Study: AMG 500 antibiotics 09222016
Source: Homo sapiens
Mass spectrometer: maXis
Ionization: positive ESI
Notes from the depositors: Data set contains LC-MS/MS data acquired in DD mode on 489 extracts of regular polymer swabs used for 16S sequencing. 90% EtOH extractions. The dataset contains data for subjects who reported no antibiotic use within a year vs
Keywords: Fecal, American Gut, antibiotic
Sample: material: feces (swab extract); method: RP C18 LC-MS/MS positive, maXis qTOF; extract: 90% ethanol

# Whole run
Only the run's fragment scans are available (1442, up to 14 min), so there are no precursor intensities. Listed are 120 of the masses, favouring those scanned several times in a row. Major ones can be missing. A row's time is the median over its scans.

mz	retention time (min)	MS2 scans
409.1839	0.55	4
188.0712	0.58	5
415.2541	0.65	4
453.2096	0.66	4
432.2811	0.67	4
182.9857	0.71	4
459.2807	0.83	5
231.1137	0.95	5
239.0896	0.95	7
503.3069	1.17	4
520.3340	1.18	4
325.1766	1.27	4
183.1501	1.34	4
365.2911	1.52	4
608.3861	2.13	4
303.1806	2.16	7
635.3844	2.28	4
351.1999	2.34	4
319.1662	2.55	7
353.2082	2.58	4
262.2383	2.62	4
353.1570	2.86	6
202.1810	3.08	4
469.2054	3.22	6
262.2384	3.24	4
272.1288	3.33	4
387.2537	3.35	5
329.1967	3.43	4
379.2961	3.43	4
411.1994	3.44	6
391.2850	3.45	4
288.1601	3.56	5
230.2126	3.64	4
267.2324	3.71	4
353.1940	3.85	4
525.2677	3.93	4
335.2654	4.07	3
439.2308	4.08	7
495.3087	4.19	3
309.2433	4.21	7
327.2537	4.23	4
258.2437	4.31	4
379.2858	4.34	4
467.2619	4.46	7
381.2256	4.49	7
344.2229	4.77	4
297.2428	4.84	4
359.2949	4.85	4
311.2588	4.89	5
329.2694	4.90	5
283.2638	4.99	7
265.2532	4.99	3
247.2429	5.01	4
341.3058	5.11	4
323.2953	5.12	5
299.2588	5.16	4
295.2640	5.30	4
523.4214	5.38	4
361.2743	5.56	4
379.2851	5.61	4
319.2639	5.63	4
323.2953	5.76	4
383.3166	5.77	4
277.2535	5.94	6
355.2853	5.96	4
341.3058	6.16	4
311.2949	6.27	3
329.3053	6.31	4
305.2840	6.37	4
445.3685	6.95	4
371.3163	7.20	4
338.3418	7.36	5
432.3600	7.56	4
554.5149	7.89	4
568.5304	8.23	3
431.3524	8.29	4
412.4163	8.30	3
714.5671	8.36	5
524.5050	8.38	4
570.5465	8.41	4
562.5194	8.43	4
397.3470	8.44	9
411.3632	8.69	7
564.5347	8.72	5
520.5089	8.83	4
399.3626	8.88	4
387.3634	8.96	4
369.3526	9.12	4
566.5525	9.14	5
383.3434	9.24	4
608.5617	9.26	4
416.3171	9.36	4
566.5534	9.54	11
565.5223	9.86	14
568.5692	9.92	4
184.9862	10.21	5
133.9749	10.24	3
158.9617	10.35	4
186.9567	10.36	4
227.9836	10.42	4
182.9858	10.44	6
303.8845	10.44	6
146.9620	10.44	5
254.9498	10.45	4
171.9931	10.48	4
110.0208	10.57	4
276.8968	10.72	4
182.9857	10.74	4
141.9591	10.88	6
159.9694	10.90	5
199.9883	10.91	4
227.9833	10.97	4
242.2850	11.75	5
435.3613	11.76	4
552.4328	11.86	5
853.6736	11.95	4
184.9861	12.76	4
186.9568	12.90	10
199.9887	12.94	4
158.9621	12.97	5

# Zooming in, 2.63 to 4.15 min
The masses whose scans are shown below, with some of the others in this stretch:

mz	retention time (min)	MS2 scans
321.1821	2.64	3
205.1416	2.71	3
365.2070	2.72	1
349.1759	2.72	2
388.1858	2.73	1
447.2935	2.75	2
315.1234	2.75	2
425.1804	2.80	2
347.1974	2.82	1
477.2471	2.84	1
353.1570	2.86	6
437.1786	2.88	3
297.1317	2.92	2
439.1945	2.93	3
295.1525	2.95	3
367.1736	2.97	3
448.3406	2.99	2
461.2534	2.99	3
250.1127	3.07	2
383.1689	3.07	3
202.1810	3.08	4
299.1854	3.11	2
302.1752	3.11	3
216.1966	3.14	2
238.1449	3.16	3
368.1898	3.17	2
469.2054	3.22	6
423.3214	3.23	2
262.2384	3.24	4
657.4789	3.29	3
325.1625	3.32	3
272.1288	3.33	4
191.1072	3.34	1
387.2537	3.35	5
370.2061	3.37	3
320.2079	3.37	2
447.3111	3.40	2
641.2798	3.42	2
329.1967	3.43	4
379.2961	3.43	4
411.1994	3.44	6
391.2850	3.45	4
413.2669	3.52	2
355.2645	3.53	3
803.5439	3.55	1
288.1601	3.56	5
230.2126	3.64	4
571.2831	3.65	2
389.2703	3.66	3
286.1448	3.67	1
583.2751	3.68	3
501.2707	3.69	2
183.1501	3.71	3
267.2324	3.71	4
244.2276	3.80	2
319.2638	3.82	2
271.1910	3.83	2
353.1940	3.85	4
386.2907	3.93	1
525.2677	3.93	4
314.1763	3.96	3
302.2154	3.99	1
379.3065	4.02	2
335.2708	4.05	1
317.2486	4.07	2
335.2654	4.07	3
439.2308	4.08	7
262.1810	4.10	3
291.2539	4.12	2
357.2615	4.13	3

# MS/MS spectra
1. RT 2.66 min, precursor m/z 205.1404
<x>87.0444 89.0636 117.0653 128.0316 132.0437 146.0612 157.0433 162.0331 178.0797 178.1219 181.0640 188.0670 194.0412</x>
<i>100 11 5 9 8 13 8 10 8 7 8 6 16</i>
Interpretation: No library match. No confident formula.

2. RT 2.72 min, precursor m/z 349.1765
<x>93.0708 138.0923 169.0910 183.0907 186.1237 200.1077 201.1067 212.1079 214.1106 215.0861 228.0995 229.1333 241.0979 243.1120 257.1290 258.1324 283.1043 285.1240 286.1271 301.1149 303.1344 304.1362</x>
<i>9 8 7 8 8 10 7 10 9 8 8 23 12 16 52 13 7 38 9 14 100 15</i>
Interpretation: Best ion formula, uncertain: C18H25N2O5+.
Assigned peaks:
303.1344 C16H19N2O4+
285.1240 C16H17N2O3+
257.1290 C15H17N2O2+
243.1120 C14H15N2O2+
229.1333 C14H17N2O+
215.0861 C17H11+
212.1079 C14H14NO+
200.1077 C13H14NO+
138.0923 C8H12NO+
93.0708 C7H9+

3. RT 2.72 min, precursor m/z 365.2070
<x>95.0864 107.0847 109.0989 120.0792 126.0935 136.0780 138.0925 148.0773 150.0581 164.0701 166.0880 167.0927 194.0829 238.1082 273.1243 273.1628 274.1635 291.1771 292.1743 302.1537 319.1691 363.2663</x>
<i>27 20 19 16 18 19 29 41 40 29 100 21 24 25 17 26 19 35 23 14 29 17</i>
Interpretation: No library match. No confident formula. By mass alone: 138.0925 C8H12NO+, 95.0864 C7H11+.

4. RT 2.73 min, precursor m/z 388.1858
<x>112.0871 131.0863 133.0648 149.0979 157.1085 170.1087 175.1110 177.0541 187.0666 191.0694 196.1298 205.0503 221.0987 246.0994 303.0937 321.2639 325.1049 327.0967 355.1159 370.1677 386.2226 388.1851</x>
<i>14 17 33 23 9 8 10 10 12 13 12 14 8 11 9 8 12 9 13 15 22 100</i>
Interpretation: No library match. No confident formula. By mass alone: 157.1085 C6H13N4O+, 131.0863 C10H11+.

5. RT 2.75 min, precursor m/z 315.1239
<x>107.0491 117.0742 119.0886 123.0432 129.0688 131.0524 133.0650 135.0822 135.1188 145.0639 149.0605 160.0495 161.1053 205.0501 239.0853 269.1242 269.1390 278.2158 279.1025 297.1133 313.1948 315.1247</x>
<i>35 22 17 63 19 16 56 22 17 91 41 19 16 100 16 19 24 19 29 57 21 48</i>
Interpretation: C18H19O5+; most likely C18H18O5 as [M+H]+. No structure assigned.

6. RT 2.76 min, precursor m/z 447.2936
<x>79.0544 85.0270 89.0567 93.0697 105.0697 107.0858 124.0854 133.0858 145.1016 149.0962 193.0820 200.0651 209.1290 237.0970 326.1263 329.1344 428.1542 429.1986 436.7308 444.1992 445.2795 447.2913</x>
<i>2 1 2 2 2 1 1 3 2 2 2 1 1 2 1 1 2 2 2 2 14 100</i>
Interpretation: Best ion formula, uncertain: C21H44NaO8+. Another ion of the same compound would help confirm this.

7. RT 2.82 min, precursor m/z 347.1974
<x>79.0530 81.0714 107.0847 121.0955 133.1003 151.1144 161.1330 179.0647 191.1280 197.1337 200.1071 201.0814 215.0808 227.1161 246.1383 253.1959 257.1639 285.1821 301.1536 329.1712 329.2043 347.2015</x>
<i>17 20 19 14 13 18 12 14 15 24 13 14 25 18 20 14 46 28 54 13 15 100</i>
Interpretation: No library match. No confident formula. By mass alone: 161.1330 C12H17+.

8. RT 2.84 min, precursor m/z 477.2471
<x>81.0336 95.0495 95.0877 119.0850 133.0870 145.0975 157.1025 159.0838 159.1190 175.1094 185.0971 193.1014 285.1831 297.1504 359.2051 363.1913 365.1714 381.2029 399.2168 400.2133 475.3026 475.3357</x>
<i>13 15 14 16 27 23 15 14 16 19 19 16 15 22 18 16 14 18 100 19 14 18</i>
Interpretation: Best ion formula, uncertain: C24H38NaO8+.
Assigned peaks:
359.2051 C16H32NaO7+
285.1831 C17H26NaO2+
193.1014 C15H13+
185.0971 C13H13O+
175.1094 C10H16NaO+
157.1025 C12H13+
133.0870 C6H13O3+
119.0850 C9H11+
95.0495 C6H7O+
81.0336 C5H5O+

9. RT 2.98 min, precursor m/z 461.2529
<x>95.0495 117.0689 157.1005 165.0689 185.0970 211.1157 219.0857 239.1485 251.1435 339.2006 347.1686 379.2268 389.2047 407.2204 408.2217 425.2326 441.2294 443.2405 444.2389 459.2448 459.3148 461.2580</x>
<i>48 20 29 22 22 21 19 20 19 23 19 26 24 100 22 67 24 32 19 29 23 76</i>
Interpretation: Best ion formula, uncertain: C26H37O7+.

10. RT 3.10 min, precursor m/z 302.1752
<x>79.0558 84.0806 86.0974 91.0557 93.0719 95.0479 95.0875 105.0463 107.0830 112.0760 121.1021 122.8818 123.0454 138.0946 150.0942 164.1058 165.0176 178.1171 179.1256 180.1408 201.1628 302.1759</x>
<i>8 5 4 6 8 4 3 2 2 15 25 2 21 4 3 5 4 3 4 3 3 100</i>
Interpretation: The ion is C18H24NO3+.

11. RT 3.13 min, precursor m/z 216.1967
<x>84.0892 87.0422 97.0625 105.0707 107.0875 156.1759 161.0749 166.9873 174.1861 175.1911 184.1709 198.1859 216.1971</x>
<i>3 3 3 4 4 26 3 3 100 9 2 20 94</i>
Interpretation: C12H26NO2+; most likely C12H25NO2 as [M+H]+. No structure assigned. Likely class: Carboxylic acids and derivatives.
Possible structures for C12H25NO2 [M+H]+ (probability):
CCCCCCCCN(CCO)C(C)=O (in silico): 0.20
none of these: 0.80
Assigned peaks:
216.1971 precursor
198.1859 C12H24NO+
174.1861 C10H24NO+
156.1759 C10H22N+

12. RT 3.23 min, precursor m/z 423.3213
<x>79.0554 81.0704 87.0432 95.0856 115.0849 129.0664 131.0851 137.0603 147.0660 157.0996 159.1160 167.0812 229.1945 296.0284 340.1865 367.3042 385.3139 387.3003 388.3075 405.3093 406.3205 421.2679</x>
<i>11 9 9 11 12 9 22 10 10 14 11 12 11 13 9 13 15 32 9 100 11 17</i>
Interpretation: The ion is C24H43N2O4+. A better scan would help confirm this.

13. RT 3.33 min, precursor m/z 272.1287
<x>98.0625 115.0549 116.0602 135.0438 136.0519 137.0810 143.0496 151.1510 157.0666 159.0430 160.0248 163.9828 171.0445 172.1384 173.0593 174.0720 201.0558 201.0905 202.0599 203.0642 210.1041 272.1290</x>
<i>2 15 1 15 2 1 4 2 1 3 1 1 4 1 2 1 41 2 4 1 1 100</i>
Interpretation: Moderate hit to Piperyline, O=C(C=CC=Cc1ccc2c(c1)OCO2)N1CCCC1; C16H17NO3 as [M+H]+. The formula is firmer than the structure.
Assigned peaks:
272.1290 precursor
201.0558 C12H9O3+
173.0593 C11H9O2+
171.0445 C11H7O2+
143.0496 C10H7O+
135.0438 C8H7O2+
115.0549 C9H7+

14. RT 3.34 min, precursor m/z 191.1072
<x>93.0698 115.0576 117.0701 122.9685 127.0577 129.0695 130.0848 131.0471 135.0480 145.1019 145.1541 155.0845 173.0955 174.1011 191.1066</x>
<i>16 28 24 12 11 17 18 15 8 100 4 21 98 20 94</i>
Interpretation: The ion is C12H15O2+. A better scan would help confirm this.

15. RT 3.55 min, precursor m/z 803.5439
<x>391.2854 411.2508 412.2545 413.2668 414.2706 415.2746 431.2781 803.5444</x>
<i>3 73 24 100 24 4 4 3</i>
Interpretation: The ion is C48H76NaO8+. Likely class: Steroids and steroid derivatives.
Assigned peaks:
803.5444 precursor
413.2668 C24H38NaO4+
411.2508 C24H36NaO4+

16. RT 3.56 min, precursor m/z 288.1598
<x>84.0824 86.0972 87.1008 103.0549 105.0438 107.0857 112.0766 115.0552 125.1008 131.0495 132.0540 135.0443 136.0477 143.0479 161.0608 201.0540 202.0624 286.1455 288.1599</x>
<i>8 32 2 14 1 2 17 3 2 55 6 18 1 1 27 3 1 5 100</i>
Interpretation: C17H22NO3+; most likely C17H21NO3 as [M+H]+. No structure assigned. Likely class: Benzodioxoles.
Possible structures for C17H21NO3 [M+H]+ (probability):
5-(1,3-benzodioxol-5-yl)-1-piperidin-1-ylpent-4-en-1-one, O=C(CCC=Cc1ccc2c(c1)OCO2)N1CCCCC1 (in silico): 0.15
none of these: 0.85
Assigned peaks:
288.1599 precursor
201.0540 C12H9O3+
161.0608 C10H9O2+
135.0443 C8H7O2+
131.0495 C9H7O+
115.0552 C9H7+
112.0766 C6H10NO+
103.0549 C8H7+
86.0972 C5H12N+

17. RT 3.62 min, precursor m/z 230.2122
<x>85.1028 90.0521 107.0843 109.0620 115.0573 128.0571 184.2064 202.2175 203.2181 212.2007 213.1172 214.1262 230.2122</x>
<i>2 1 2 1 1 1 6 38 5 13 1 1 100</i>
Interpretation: C13H28NO2+; most likely C13H27NO2 as [M+H]+. No structure assigned.
Assigned peaks:
230.2122 precursor
212.2007 C13H26NO+
202.2175 C12H28NO+
184.2064 C12H26N+

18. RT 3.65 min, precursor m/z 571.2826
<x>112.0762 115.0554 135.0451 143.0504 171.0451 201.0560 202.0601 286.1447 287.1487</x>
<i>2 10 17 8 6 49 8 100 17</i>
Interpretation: The ion is C34H39N2O6+. Likely class: Benzodioxoles.
Assigned peaks:
286.1447 C17H20NO3+
201.0560 C12H9O3+
171.0451 C11H7O2+
143.0504 C10H7O+
135.0451 C8H7O2+
115.0554 C9H7+

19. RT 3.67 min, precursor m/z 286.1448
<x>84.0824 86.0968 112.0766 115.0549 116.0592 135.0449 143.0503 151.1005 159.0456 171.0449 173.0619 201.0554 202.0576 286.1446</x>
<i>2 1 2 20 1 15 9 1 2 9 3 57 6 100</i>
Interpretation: Level 2: Piperine | C17H19NO3 | [M+H]+ | C(=CC=CC(=O)N1CCCCC1)c1ccc2c(c1)OCO2.
Assigned peaks:
286.1446 precursor
201.0554 C12H9O3+ (piece *C(=O)C=CC=Cc1ccc2c(c1)OCO2)
171.0449 C11H7O2+
143.0503 C10H7O+
135.0449 C8H7O2+
115.0549 C9H7+
112.0766 C6H10NO+ (piece *C(=O)N1CCCCC1)
86.0968 C5H12N+ (piece *N1CCCCC1)

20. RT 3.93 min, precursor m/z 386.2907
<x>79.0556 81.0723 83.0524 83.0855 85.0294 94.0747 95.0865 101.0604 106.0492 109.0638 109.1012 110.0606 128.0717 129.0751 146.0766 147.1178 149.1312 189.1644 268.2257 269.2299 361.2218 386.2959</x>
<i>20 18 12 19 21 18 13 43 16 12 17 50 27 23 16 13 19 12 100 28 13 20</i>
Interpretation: Best ion formula, uncertain: C21H40NO5+.

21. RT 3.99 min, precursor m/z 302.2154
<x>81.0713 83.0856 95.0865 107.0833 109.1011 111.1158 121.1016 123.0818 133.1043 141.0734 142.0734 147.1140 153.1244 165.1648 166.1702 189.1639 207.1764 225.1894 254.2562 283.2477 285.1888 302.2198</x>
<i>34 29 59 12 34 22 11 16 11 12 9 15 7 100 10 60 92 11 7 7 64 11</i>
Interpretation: The ion is C16H32NO2S+.
Assigned peaks:
285.1888 C16H29O2S+
189.1639 C14H21+
165.1648 C12H21+
141.0734 C8H13S+
133.1043 C7H17S+
121.1016 C9H13+
109.1011 C8H13+
95.0865 C7H11+
83.0856 C6H11+

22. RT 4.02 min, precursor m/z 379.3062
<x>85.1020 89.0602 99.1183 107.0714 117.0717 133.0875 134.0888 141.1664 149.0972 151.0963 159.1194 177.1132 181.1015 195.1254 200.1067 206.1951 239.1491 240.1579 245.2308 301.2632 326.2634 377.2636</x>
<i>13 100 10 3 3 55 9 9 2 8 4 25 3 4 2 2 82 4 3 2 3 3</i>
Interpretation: C20H43O6+; most likely C20H42O6 as [M+H]+. No structure assigned. Likely class: Organooxygen compounds.
Possible structures for C20H42O6 [M+H]+ (probability):
2-[2-[2-[2-(2-decoxyethoxy)ethoxy]ethoxy]ethoxy]ethanol, CCCCCCCCCCOCCOCCOCCOCCOCCO: 0.43
CCCCCCCCC(C)OCCOCCOCCOCCOCCO: 0.17
CCCCCCC(C)CCOCCOCCOCCOCCOCCO: 0.04
none of these: 0.36
Assigned peaks:
239.1491 C10H23O6+
177.1132 C8H17O4+
151.0963 C6H15O4+
89.0602 C4H9O2+
85.1020 C6H13+

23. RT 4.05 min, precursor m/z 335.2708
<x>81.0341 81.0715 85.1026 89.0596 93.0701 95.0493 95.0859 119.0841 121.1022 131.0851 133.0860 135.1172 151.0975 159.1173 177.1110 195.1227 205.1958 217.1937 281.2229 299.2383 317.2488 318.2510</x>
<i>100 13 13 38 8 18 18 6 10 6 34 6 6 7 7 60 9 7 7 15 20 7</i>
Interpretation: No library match. No confident formula. By mass alone: 159.1173 C12H15+, 135.1172 C10H15+, 131.0851 C10H11+, 121.1022 C9H13+, 95.0859 C7H11+, 93.0701 C7H9+, 89.0596 C4H9O2+, 81.0341 C5H5O+. Often a marker: 89.0596 (polyethylene glycol unit); isomers are possible.

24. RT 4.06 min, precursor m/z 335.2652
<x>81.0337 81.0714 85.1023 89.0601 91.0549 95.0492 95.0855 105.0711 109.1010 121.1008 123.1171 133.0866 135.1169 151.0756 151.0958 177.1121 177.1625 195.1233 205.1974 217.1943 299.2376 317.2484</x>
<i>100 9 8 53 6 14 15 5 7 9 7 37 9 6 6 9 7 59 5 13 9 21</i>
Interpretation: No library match. No confident formula. By mass alone: 135.1169 C10H15+, 133.0866 C6H13O3+, 123.1171 C9H15+, 121.1008 C9H13+, 109.1010 C8H13+, 105.0711 C8H9+, 95.0855 C7H11+, 91.0549 C7H7+, 89.0601 C4H9O2+, 85.1023 C6H13+. Often a marker: 133.0866 (polyethylene glycol unit), 89.0601 (polyethylene glycol unit); isomers are possible.

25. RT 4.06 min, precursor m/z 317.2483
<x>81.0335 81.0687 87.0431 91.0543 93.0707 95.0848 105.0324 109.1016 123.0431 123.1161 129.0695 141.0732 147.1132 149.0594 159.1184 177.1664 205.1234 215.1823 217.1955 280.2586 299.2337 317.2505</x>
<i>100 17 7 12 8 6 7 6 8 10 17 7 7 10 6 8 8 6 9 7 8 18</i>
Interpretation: The ion is C21H33O2+.
Possible structures for C21H32O2 [M+H]+ (probability):
pregnenolone, CC(=O)C1CCC2C3CC=C4CC(O)CCC4(C)C3CCC12C: 0.10
CC1=CCCC2C(C)(CCCc3ccoc3)C(C)CC(O)C12C: 0.04
none of these: 0.86
Assigned peaks:
217.1955 C16H25+
205.1234 C13H17O2+
149.0594 C9H9O2+
129.0695 C10H9+
109.1016 C8H13+
95.0848 C7H11+
93.0707 C7H9+
91.0543 C7H7+
81.0335 C5H5O+

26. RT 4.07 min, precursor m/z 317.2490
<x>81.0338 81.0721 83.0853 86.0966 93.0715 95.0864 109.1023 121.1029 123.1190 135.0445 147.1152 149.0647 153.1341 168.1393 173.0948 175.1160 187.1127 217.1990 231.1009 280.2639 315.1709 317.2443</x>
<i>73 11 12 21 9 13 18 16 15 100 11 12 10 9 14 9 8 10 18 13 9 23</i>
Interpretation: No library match. No confident formula. By mass alone: 109.1023 C8H13+, 95.0864 C7H11+, 86.0966 C5H12N+, 83.0853 C6H11+. Often a marker: 86.0966 (leucine or isoleucine immonium); isomers are possible.

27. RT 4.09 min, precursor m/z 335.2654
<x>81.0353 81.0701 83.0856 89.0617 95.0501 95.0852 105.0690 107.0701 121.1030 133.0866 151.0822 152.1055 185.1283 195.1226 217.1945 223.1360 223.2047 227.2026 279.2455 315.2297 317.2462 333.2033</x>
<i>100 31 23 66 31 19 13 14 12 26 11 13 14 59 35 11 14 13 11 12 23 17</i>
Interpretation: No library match. No confident formula. By mass alone: 133.0866 C6H13O3+, 107.0701 C4H11O3+, 95.0852 C7H11+, 95.0501 C6H7O+, 83.0856 C6H11+, 81.0701 C6H9+. Often a marker: 133.0866 (polyethylene glycol unit); isomers are possible.

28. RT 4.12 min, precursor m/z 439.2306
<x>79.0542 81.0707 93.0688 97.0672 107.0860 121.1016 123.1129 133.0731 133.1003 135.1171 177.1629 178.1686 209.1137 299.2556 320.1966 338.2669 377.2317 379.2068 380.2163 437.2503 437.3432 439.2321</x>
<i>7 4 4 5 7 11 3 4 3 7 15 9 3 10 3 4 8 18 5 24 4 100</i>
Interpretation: Best ion formula, uncertain: C21H36NaO8+.

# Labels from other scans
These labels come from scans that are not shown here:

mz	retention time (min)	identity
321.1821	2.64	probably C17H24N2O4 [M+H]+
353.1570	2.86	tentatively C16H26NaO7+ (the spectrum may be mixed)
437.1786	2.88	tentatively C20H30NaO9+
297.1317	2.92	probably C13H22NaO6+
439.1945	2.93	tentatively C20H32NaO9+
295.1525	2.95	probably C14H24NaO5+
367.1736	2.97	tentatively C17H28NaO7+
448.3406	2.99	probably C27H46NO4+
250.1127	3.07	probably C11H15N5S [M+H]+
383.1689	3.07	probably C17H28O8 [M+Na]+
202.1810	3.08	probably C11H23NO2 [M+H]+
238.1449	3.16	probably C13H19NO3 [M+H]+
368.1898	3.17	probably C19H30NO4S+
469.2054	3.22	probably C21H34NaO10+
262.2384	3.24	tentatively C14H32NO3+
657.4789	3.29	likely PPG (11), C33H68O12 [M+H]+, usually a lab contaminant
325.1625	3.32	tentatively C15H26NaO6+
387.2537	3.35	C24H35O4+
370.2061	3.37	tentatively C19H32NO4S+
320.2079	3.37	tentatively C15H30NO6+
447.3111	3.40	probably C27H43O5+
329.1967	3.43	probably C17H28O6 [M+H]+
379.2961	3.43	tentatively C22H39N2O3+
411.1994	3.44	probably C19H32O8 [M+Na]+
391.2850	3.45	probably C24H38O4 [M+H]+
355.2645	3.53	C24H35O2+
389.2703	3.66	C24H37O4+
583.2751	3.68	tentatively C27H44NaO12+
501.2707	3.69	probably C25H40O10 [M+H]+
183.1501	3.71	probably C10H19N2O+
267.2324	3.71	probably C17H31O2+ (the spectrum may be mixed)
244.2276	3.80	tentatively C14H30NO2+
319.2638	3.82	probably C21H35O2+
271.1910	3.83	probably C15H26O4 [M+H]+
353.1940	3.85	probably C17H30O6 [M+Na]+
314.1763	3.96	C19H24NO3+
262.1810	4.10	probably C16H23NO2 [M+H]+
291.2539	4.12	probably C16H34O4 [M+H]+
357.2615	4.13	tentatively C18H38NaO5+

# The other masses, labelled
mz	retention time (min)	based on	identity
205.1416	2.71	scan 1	no label
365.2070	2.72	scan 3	no label
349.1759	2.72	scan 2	tentatively C18H25N2O5+
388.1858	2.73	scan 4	no label
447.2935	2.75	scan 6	tentatively C21H44NaO8+
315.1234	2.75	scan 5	probably C18H18O5 [M+H]+
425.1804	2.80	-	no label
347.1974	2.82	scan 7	no label
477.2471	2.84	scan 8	tentatively C24H38NaO8+
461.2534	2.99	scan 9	tentatively C26H37O7+
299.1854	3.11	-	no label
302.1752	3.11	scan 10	probably C18H24NO3+
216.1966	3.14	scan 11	probably C12H25NO2 [M+H]+
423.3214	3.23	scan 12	probably C24H43N2O4+
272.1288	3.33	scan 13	tentatively Piperyline or an isomer, C16H17NO3 [M+H]+
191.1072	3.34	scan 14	probably C12H15O2+
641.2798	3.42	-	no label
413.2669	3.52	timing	probably [M+Na]+ of the molecule that gives 391.2850 (C24H38O4)
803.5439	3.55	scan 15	C48H76NaO8+
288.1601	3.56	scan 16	probably C17H21NO3 [M+H]+
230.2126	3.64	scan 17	probably C13H27NO2 [M+H]+
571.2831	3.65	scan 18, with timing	probably [2M+H]+ of the molecule that gives 286.1448 (putatively Piperine)
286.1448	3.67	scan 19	putatively Piperine, C17H19NO3 [M+H]+
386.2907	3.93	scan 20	tentatively C21H40NO5+
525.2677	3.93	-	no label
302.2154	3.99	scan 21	C16H32NO2S+
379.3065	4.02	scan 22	probably C20H42O6 [M+H]+
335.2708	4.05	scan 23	no label
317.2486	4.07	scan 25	C21H33O2+
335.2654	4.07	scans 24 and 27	no label
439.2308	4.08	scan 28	tentatively C21H36NaO8+

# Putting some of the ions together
- At 3.45 min, 2 masses probably come from one molecule, C24H38O4: 391.2850 [M+H]+ and 413.2669 [M+Na]+.
- At 3.67 min, 2 masses probably come from one molecule, putatively Piperine (C17H19NO3): 286.1448 [M+H]+ and 571.2831 [2M+H]+.